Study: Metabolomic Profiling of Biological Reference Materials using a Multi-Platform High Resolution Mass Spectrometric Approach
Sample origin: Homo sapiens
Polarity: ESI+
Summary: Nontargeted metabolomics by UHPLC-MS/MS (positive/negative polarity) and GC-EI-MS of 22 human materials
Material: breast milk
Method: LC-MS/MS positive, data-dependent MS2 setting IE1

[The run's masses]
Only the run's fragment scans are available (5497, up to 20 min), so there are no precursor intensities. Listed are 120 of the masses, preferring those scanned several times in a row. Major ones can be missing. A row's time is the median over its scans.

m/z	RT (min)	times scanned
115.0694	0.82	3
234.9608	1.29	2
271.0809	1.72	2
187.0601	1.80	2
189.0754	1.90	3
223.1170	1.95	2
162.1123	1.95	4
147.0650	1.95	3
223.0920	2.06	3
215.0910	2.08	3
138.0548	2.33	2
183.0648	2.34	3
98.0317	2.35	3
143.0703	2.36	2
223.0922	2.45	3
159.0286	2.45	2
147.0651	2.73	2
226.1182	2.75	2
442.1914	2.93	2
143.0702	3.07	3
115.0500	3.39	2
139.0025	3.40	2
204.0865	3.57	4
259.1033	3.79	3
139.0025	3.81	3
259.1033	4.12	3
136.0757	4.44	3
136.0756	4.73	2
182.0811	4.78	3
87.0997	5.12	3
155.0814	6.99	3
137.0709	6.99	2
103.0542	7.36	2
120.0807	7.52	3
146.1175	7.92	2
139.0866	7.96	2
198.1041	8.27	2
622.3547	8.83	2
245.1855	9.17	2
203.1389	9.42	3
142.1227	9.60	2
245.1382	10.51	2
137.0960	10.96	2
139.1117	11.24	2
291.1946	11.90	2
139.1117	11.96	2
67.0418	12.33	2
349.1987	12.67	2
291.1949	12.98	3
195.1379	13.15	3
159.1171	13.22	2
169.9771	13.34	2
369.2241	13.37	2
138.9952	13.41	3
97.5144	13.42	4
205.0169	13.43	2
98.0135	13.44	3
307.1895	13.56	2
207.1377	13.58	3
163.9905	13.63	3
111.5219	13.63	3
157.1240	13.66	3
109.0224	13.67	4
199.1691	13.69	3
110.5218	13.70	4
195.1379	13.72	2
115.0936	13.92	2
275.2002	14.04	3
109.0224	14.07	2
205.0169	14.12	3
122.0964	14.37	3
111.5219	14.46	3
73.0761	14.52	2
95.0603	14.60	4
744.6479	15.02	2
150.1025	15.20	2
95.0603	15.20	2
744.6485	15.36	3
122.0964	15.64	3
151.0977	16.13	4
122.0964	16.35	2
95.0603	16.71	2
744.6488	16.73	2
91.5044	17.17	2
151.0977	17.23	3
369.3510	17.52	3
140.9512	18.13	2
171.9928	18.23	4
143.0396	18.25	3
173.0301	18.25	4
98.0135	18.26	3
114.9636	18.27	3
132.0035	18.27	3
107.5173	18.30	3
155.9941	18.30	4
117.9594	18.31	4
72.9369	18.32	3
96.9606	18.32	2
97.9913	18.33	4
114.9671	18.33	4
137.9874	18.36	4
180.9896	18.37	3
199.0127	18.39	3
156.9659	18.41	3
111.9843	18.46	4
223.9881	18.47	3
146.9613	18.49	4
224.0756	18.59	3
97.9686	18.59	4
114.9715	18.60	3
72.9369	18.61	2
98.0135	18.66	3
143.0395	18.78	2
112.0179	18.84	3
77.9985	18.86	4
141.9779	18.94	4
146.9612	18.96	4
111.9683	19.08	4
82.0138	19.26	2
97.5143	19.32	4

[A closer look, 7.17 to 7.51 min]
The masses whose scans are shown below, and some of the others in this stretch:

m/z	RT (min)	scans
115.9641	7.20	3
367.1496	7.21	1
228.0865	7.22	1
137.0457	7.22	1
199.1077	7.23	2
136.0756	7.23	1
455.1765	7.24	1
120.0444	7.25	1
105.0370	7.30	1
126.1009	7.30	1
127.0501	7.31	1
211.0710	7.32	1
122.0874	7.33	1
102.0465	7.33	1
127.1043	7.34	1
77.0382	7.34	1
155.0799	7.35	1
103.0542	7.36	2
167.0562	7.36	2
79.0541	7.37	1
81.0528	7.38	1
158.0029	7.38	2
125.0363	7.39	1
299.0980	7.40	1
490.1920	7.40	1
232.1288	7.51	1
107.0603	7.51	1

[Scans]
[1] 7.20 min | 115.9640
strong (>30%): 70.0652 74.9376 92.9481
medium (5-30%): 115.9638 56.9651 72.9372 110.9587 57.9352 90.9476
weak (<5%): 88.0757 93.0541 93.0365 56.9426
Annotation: Likely nickel adduct ion: NiC2H4NO+. A better scan would help confirm this. (p = 0.79)

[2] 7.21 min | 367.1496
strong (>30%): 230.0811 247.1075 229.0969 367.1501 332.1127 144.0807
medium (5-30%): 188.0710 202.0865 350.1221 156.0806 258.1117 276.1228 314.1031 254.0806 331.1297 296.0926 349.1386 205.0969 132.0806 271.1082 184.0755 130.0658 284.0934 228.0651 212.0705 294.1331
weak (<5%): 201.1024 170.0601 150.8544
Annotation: Likely 1-beta-D-Glucopyranosyl-L-tryptophan, NC(Cc1cn(C2OC(CO)C(O)C(O)C2O)c2ccccc12)C(=O)O or a close isomer (C17H22N2O7, [M+H]+). (p = 0.74).
Annotated peaks:
367.1501 C17H23N2O7+ precursor
350.1221 C17H20NO7+
349.1386 C17H21N2O6+
332.1127 C17H18NO6+
331.1297 C17H19N2O5+
314.1031 C17H16NO5+
296.0926 C17H14NO4+
294.1331 C15H20NO5+
276.1228 C15H18NO4+
271.1082 C15H15N2O3+
258.1117 C15H16NO3+
254.0806 C15H12NO3+
247.1075 C13H15N2O3+
230.0811 C13H12NO3+
229.0969 C13H13N2O2+
205.0969 C11H13N2O2+
202.0865 C12H12NO2+
201.1024 C12H13N2O+
188.0710 C11H10NO2+
184.0755 C12H10NO+
170.0601 C11H8NO+
156.0806 C11H10N+
144.0807 C10H10N+
132.0806 C9H10N+
130.0658 C9H8N+

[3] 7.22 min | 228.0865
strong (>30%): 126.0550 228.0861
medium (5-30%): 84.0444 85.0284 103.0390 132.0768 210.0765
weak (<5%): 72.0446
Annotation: The ion is C10H14NO5+. (p = 0.95).
Annotated peaks:
228.0861 C10H14NO5+ precursor
210.0765 C10H12NO4+
126.0550 C6H8NO2+
103.0390 C4H7O3+
85.0284 C4H5O2+
84.0444 C4H6NO+
Candidates for C10H13NO5 [M+H]+, with the chance of each:
CC1=CN(C2CC(O)C(O)O2)C(=O)CC1=O: 6%
CC1=CN(C2COC(CO)O2)C(=O)CC1=O: 4%
none of these: 90%

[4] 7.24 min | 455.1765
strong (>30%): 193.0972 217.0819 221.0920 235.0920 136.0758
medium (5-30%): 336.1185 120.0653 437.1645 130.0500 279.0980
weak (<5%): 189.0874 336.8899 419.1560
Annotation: Likely formula C19H26N4O9 ([M+H]+, ion C19H27N4O9+). (p = 0.96). Class: Polypeptides.
Annotated peaks:
336.1185 C15H18N3O6+
279.0980 C13H15N2O5+
235.0920 C8H15N2O6+
221.0920 C11H13N2O3+
217.0819 C8H13N2O5+
193.0972 C10H13N2O2+
189.0874 C7H13N2O4+
136.0758 C8H10NO+
130.0500 C5H8NO3+
120.0653 C4H10NO3+
Candidates for C19H26N4O9 [M+H]+, with the chance of each:
CC(O)C(NC(=O)C(CC(=O)O)NC(=O)C(Cc1ccc(O)cc1)NC(=O)CN)C(=O)O (in silico): 22%
none of these: 78%

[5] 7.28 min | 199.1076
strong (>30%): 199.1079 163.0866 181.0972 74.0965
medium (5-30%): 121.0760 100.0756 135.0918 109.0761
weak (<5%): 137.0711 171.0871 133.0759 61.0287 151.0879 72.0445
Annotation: [M+H]+ of C9H14N2O3; best candidate, uncertain: 2-Methyl-3-(2',3',4'-trihydroxybutyl)pyrazine, Cc1nccnc1CC(O)C(O)CO. (p = 0.56).
Annotated peaks:
199.1079 C9H15N2O3+ precursor
181.0972 C9H13N2O2+
163.0866 C9H11N2O+
137.0711 C7H9N2O+
135.0918 C8H11N2+
133.0759 C8H9N2+
121.0760 C7H9N2+
109.0761 C6H9N2+
100.0756 C5H10NO+
74.0965 C4H12N+
61.0287 C2H5O2+
Candidates for C9H14N2O3 [M+H]+, with the chance of each:
2-Methyl-3-(2',3',4'-trihydroxybutyl)pyrazine, Cc1nccnc1CC(O)C(O)CO: 56%
4-(6-methylpyrazin-2-yl)butane-1,2,3-triol, Cc1cncc(CC(O)C(O)CO)n1: 9%
none of these: 35%

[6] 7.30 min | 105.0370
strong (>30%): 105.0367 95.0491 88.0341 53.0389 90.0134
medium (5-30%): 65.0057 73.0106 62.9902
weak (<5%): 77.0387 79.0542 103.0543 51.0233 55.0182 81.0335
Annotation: Tentative composition C4H9OS+. The call may need more than this one scan. (p = 0.82).
Annotated peaks:
105.0367 C4H9OS+ precursor
73.0106 C3H5S+
65.0057 CH5OS+
62.9902 CH3OS+
53.0389 C4H5+
51.0233 C4H3+

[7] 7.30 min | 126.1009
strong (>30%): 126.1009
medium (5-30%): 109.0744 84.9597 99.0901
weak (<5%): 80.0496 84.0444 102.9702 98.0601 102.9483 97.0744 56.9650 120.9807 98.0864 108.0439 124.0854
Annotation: Mass differences fit NH3 to 109.0744, HCN to 99.0901. Small ions: 80.0496 C5H6N+.

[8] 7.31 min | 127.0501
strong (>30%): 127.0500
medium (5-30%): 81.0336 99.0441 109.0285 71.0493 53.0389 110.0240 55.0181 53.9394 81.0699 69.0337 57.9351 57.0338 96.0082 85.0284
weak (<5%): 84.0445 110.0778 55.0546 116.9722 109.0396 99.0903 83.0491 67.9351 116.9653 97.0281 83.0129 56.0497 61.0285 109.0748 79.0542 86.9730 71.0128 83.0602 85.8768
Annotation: Likely formula C5H6N2O2 ([M+H]+, ion C5H7N2O2+).

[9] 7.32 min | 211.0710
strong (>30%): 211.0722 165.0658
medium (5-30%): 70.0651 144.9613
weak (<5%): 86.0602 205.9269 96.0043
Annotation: Likely formula C9H10N2O4 ([M+H]+, ion C9H11N2O4+). (p = 0.72). Class: Carboxylic acids and derivatives.
Annotated peaks:
211.0722 C9H11N2O4+ precursor
165.0658 C8H9N2O2+
86.0602 C4H8NO+
70.0651 C4H8N+

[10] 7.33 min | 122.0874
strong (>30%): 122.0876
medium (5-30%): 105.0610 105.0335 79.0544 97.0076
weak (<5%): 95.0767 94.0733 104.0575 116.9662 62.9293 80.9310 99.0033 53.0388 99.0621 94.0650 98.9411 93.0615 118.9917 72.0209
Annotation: Tentative composition C8H10N+. What was isolated is the M+2 isotope of that ion.

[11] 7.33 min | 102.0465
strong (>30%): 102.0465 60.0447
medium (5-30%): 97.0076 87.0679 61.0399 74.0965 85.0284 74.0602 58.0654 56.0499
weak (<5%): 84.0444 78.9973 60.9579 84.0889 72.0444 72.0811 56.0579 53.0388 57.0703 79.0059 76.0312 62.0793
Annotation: Unassigned.

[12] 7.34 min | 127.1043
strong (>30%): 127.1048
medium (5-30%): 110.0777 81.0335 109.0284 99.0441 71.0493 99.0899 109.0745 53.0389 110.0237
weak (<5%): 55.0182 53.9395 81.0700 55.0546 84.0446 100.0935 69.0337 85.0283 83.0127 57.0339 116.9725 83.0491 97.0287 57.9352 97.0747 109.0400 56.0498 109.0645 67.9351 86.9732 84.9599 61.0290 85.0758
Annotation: Mass differences fit NH3 to 110.0777.

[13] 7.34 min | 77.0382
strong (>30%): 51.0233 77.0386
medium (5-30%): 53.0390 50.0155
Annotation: Tentative composition C6H5+. (p = 0.67).
Annotated peaks:
77.0386 C6H5+ precursor
51.0233 C4H3+
50.0155 C4H2+•
Candidates for C6H6O [M+H-H2O]+, with the chance of each:
Phenol, Oc1ccccc1: 55%
none of these: 45%

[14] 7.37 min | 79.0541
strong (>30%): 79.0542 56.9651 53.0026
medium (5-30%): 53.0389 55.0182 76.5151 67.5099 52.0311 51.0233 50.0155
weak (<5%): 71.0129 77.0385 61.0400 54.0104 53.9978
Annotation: The ion is C6H7+.

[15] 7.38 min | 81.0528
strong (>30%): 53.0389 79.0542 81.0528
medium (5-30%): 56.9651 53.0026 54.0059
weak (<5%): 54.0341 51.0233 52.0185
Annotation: Unknown.

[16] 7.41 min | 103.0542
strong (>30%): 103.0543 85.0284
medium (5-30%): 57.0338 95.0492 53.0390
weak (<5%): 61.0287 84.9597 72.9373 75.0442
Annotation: The ion is C8H7+. A better scan would help confirm this.

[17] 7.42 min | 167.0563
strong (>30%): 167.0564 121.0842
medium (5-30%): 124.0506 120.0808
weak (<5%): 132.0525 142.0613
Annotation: The ion is C6H7N4O2+. A better scan would help confirm this.

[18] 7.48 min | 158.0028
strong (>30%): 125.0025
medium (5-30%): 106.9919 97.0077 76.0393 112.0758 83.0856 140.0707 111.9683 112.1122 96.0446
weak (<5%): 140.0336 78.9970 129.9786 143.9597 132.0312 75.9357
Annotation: Not annotated.

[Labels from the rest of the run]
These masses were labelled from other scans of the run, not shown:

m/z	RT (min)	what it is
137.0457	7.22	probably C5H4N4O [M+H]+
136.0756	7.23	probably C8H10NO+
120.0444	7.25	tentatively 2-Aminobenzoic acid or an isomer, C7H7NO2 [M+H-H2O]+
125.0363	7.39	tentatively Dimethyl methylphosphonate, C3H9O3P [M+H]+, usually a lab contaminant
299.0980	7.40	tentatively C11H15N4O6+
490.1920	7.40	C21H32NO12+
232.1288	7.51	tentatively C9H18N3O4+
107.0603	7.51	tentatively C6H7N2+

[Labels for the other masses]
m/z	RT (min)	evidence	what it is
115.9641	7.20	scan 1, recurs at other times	probably a nickel adduct ion (perhaps background, or a peak's tail)
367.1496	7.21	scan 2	likely 1-beta-D-Glucopyranosyl-L-tryptophan or an isomer, C17H22N2O7 [M+H]+
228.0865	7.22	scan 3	C10H14NO5+
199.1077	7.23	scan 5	tentatively 2-Methyl-3-(2',3',4'-trihydroxybutyl)pyrazine, C9H14N2O3 [M+H]+
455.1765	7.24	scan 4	probably C19H26N4O9 [M+H]+
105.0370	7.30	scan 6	tentatively C4H9OS+
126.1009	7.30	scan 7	not assigned
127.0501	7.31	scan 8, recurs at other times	probably C5H6N2O2 [M+H]+ (perhaps background, or a peak's tail)
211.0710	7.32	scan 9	probably C9H10N2O4 [M+H]+
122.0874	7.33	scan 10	perhaps an isotope peak of C8H10N+
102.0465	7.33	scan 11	not assigned
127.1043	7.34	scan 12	not assigned
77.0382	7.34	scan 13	tentatively C6H5+
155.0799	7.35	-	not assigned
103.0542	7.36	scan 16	probably C8H7+
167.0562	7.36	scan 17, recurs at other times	probably C6H7N4O2+ (perhaps background, or a peak's tail)
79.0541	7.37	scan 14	probably C6H7+
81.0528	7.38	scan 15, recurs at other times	not assigned (perhaps background, or a peak's tail)
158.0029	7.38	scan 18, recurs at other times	not assigned (perhaps background, or a peak's tail)